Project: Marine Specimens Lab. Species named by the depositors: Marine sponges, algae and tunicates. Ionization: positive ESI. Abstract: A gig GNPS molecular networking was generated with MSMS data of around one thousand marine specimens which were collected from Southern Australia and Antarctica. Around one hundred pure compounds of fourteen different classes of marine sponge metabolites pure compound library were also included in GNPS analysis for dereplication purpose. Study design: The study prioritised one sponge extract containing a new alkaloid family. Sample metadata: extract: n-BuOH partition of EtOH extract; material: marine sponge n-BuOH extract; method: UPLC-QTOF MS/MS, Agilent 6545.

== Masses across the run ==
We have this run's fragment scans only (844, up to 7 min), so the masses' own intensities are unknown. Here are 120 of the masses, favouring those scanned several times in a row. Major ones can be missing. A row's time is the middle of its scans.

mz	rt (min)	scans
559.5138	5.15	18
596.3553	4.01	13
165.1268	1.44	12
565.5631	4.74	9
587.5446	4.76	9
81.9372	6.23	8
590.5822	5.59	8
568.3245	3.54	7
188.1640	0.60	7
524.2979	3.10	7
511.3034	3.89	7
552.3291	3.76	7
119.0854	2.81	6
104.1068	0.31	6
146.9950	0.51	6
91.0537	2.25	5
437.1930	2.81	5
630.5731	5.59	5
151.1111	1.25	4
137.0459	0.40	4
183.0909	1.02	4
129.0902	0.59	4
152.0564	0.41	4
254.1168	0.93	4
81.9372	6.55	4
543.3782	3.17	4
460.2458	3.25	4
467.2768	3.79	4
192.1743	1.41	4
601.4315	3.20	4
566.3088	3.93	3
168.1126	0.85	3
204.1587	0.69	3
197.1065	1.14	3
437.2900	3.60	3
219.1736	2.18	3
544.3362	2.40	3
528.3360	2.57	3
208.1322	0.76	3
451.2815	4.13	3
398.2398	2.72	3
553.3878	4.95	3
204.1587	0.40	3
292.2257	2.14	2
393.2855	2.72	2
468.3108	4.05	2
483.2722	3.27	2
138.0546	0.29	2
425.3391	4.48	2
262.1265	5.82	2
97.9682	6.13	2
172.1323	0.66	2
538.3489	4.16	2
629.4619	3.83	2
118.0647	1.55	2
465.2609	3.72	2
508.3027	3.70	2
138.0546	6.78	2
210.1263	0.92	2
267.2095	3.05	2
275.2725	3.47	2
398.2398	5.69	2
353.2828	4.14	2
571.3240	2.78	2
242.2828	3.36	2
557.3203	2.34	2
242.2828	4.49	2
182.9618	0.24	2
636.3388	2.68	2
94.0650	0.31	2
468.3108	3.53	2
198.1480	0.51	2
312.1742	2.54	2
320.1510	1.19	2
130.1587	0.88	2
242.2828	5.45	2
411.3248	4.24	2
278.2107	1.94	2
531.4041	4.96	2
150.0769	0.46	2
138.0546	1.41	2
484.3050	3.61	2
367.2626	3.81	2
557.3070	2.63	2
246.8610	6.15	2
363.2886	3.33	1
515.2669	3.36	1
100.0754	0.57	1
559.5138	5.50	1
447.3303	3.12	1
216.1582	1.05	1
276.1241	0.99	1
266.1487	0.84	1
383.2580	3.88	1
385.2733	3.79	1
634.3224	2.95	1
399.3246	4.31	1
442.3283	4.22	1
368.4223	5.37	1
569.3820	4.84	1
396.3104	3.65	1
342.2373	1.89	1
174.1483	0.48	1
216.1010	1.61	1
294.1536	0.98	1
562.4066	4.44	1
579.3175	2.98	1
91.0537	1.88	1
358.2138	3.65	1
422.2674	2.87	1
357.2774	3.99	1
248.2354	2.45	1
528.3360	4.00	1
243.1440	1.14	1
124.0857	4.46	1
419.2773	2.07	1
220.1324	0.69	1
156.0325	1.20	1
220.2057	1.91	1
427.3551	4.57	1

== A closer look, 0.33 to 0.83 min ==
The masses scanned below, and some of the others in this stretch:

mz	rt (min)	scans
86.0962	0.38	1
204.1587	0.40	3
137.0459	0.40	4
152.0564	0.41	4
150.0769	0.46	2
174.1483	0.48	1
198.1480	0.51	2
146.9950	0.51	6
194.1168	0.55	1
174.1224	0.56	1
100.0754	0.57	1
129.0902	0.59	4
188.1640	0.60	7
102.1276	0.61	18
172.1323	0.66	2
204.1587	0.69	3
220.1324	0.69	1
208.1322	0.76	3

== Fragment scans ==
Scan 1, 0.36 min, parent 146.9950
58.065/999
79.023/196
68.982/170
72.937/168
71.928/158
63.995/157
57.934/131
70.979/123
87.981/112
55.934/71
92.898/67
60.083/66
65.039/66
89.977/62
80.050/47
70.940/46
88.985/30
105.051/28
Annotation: Likely inorganic or metal-containing ion. This scan alone may not settle the call. (p = 0.78)

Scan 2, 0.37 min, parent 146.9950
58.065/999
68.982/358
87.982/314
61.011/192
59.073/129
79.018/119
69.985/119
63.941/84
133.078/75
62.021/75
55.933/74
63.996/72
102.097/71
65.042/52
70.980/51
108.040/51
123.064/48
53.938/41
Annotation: Likely inorganic or metal-containing ion. This scan alone may not settle the call. (p = 0.78)

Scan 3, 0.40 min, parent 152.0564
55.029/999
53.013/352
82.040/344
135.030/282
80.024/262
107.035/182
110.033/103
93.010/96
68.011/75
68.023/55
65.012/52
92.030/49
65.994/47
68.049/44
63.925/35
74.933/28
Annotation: C5H5N5O, seen as [M+H]+. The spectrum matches guanine, Nc1nc(O)c2[nH]cnc2n1 (MSI level 2). (Organoheterocyclic compounds / Imidazopyrimidines).
Fragment ions:
135.030 C5H3N4O+ loss of NH3
93.010 C4HN2O+ loss of CH5N3
82.040 C3H4N3+ loss of C2H2N2O
80.024 C3H2N3+ loss of C2H4N2O
65.012 C3HN2+ loss of C2H5N3O
55.029 C2H3N2+ loss of C3H3N3O
53.013 C2HN2+ loss of C3H5N3O

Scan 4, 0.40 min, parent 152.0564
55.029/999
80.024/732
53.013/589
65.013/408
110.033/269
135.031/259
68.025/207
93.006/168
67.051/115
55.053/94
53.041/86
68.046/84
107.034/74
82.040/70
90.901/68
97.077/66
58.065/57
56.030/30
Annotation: Ion formula C5H6N5O+; adduct and structure open. (p = 0.93).
Fragment ions:
135.031 C5H3N4O+ loss of NH3
110.033 C4H4N3O+ loss of CH2N2
107.034 C4H3N4+ loss of CH3NO
82.040 C3H4N3+ loss of C2H2N2O
80.024 C3H2N3+ loss of C2H4N2O
65.013 C3HN2+ loss of C2H5N3O
55.029 C2H3N2+ loss of C3H3N3O
53.013 C2HN2+ loss of C3H5N3O

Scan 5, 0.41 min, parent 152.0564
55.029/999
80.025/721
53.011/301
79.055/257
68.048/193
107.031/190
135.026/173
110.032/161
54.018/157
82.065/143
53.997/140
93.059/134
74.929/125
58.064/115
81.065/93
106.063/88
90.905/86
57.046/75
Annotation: Ion formula C5H6N5O+; adduct and structure open. (p = 1.00).
Fragment ions:
80.025 C3H2N3+ loss of C2H4N2O
55.029 C2H3N2+ loss of C3H3N3O
53.997 C2NO+ loss of C3H6N4

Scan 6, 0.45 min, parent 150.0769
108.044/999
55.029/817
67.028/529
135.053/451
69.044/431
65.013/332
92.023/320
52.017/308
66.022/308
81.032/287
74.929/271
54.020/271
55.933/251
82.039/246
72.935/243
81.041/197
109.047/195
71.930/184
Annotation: Ion formula C6H8N5+; adduct and structure open. (p = 0.99). Class: Imidazopyrimidines.
Fragment ions:
92.023 C4H2N3+ loss of C2H6N2
82.039 C3H4N3+ loss of C3H4N2
69.044 C3H5N2+ loss of C3H3N3
67.028 C3H3N2+ loss of C3H5N3
65.013 C3HN2+ loss of C3H7N3
55.029 C2H3N2+ loss of C4H5N3
52.017 C3H2N+ loss of C3H6N4

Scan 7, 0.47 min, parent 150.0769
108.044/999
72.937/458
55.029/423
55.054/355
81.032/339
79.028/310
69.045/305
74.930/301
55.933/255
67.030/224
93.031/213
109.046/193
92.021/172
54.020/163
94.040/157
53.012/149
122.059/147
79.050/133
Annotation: Likely formula C6H7N5 ([M+H]+, ion C6H8N5+). (p = 0.98).
Ranked candidates for C6H7N5 [M+H]+:
3-methyladenine, Cn1cnc(N)c2ncnc1-2, p=58%
CNc1ncnc2nc[nH]c12, p=9%
other, p=33%
Fragment ions:
94.040 C4H4N3+ loss of C2H4N2
79.028 C4H3N2+ loss of C2H5N3
69.045 C3H5N2+ loss of C3H3N3
67.030 C3H3N2+ loss of C3H5N3
55.029 C2H3N2+ loss of C4H5N3
53.012 C2HN2+ loss of C4H7N3

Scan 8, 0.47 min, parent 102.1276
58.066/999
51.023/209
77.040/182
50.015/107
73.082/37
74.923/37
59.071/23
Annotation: Likely formula C6H15N ([M+H]+, ion C6H16N+). (p = 0.86). Class: Organonitrogen compounds.
Ranked candidates:
Triethylamine, CCN(CC)CC as [M+H]+, p=41%
trimethyl(propyl)azanium, CCC[N+](C)(C)C as [M]+, p=6%
N,N-dimethylbutylamine, CCCCN(C)C as [M+H]+, p=5%
hexylamine, CCCCCCN as [M+H]+, p=3%
other, p=45%
Fragment ions:
58.066 C3H8N+ loss of C3H8

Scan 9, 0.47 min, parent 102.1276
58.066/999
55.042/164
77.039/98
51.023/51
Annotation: Likely formula C6H15N ([M+H]+, ion C6H16N+). (p = 0.97). Class: Organonitrogen compounds.
Ranked candidates for C6H15N [M+H]+:
Triethylamine, CCN(CC)CC, p=38%
1,3-Dimethylbutylamine, CC(C)CC(C)N, p=9%
Dipropylamine, CCCNCCC, p=8%
N,N-dimethylbutylamine, CCCCN(C)C, p=6%
hexylamine, CCCCCCN, p=4%
other, p=35%
Fragment ions:
58.066 C3H8N+ loss of C3H8

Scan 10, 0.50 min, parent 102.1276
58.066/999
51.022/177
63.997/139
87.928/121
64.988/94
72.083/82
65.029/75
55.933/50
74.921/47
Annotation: Likely formula C6H15N ([M+H]+, ion C6H16N+). (p = 0.89). Class: Organonitrogen compounds. This scan alone may not settle the call.
Fragment ions:
58.066 C3H8N+ loss of C3H8

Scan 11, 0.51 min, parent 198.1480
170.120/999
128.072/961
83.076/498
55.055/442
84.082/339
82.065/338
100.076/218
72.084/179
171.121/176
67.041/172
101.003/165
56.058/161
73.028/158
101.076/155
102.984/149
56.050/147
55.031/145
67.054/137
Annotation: Ion formula probably C11H20NO2+. Some main peaks are unassigned, so the spectrum may be mixed.

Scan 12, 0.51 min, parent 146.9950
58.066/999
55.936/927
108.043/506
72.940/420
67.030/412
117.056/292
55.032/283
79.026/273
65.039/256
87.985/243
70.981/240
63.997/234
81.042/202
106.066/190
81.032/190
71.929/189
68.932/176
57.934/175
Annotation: Likely inorganic or metal-containing ion. This scan alone may not settle the call. (p = 0.76)

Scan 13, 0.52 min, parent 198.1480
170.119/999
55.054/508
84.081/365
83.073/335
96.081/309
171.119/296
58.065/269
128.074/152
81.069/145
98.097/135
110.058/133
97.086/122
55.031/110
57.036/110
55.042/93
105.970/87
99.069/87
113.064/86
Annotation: Likely formula C11H19NO2 ([M+H]+, ion C11H20NO2+). (p = 0.80).
Ranked candidates:
ethyl 2-cyano-2-propylpentanoate, CCCC(C#N)(CCC)C(=O)OCC as [M+H]+, p=9%
ethyl 1-methyl-1-azoniabicyclo[2.2.2]octane-2-carboxylate, CCOC(=O)C1CC2CC[N+]1(C)CC2 as [M]+, p=4%
other, p=87%
Fragment ions:
98.097 C6H12N+ loss of C5H8O2
96.081 C6H10N+ loss of C5H10O2
84.081 C5H10N+ loss of C6H10O2
81.069 C6H9+ loss of C5H11NO2
58.065 C3H8N+ loss of C8H12O2
55.054 C4H7+ loss of C7H13NO2

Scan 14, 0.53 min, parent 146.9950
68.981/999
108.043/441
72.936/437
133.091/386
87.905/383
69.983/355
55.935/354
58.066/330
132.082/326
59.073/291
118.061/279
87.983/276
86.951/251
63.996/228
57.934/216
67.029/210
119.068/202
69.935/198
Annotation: Likely inorganic or metal-containing ion. This scan alone may not settle the call. (p = 0.74)

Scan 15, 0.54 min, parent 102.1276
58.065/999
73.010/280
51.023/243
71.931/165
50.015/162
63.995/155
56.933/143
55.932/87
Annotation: Ion formula C6H16N+; adduct and structure open. This scan alone may not settle the call.

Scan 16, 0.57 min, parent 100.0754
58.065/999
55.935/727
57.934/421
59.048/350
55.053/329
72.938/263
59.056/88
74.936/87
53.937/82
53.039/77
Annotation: Ion formula C5H10NO+; adduct and structure open. (p = 0.98).
Fragment ions:
59.048 C3H7O+ loss of C2H3N
58.065 C3H8N+ loss of C2H2O
55.053 C4H7+ loss of CH3NO
53.039 C4H5+ loss of CH5NO

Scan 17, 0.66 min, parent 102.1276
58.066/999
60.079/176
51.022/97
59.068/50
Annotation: Likely formula C6H15N ([M+H]+, ion C6H16N+). (p = 0.98). Class: Organonitrogen compounds.
Ranked candidates for C6H15N [M+H]+:
1,3-Dimethylbutylamine, CC(C)CC(C)N, p=35%
4-methylpentan-1-amine, CC(C)CCCN, p=15%
methanidyl(pentan-2-yl)azanium, [CH2-][NH2+]C(C)CCC, p=8%
hexylamine, CCCCCCN, p=4%
other, p=38%
Fragment ions:
58.066 C3H8N+ loss of C3H8

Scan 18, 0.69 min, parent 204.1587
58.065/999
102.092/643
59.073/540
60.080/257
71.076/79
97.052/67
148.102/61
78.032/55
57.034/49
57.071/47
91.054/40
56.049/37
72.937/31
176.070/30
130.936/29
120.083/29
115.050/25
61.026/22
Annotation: Ion formula C10H22NO3+; adduct and structure open. (p = 1.00).
Fragment ions:
102.092 C5H12NO+ loss of C5H10O2
78.032 C5H4N+
60.080 C3H10N+ loss of C7H12O3
58.065 C3H8N+ loss of C7H14O3
57.071 C4H9+ loss of C6H13NO3
57.034 C3H5O+ loss of C7H17NO2

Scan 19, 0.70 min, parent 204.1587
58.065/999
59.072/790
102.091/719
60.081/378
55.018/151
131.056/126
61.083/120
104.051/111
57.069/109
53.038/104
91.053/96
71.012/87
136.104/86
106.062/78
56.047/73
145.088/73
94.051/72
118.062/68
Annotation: Ion formula C10H22NO3+; adduct and structure open. (p = 1.00).
Fragment ions:
102.091 C5H12NO+ loss of C5H10O2
91.053 C7H7+
71.012 C3H3O2+
60.081 C3H10N+ loss of C7H12O3
58.065 C3H8N+ loss of C7H14O3
57.069 C4H9+ loss of C6H13NO3
55.018 C3H3O+
53.038 C4H5+

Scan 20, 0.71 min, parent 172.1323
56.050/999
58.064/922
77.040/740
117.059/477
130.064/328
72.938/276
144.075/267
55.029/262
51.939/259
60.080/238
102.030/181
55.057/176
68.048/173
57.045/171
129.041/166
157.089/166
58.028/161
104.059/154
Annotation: Likely formula C9H17NO2 ([M+H]+, ion C9H18NO2+). Some main peaks are unassigned, so the spectrum may be mixed.

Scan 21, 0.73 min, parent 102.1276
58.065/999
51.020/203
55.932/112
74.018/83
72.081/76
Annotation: Likely formula C6H15N ([M+H]+, ion C6H16N+). (p = 0.98). Class: Organonitrogen compounds.
Ranked candidates for C6H15N [M+H]+:
Triethylamine, CCN(CC)CC, p=38%
Dipropylamine, CCCNCCC, p=10%
1,3-Dimethylbutylamine, CC(C)CC(C)N, p=8%
N,N-dimethylbutylamine, CCCCN(C)C, p=8%
hexylamine, CCCCCCN, p=7%
other, p=29%
Fragment ions:
72.081 C4H10N+ loss of C2H6
58.065 C3H8N+ loss of C3H8

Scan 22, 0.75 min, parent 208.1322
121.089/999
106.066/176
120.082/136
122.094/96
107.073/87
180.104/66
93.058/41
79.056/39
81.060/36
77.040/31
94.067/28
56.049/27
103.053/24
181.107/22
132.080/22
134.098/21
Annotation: Ion formula C12H18NO2+; adduct and structure open. (p = 1.00).
Fragment ions:
120.082 C8H10N+ loss of C4H8O2
106.066 C7H8N+ loss of C5H10O2

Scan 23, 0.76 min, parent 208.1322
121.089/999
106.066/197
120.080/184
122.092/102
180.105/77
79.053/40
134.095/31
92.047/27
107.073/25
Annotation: Ion formula C12H18NO2+; adduct and structure open. (p = 1.00).
Fragment ions:
120.080 C8H10N+ loss of C4H8O2
106.066 C7H8N+ loss of C5H10O2
79.053 C6H7+ loss of C6H11NO2

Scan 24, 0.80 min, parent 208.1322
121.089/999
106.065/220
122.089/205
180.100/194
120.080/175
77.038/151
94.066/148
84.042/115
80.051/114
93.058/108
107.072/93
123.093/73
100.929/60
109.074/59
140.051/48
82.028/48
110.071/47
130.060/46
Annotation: Ion formula C12H18NO2+; adduct and structure open. (p = 1.00).
Fragment ions:
120.080 C8H10N+ loss of C4H8O2
106.065 C7H8N+ loss of C5H10O2
94.066 C6H8N+ loss of C6H10O2
82.028 C4H4NO+ loss of C8H14O
80.051 C5H6N+ loss of C7H12O2
77.038 C6H5+ loss of C6H13NO2

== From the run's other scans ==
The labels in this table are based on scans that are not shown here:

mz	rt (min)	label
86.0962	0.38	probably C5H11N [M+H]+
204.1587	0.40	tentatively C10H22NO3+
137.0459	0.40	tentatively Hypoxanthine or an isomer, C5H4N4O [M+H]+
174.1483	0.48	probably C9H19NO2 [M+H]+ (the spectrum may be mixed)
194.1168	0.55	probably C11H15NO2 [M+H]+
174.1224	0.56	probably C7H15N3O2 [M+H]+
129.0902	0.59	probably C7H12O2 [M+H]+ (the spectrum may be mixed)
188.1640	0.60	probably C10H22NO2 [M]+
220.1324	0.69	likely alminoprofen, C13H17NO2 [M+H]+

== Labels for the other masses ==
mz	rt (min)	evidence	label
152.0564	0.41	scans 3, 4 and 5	putatively guanine, C5H5N5O [M+H]+
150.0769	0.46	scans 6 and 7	probably C6H7N5 [M+H]+
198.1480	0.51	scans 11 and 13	probably C11H19NO2 [M+H]+
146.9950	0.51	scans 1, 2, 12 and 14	probably an inorganic or metal-containing ion
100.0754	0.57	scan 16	C5H10NO+
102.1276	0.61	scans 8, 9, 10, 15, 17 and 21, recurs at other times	probably C6H15N [M+H]+ (perhaps background, or a peak's tail)
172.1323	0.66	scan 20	probably C9H17NO2 [M+H]+ (the spectrum may be mixed)
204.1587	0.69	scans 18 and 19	C10H22NO3+
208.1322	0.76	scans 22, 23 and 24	C12H18NO2+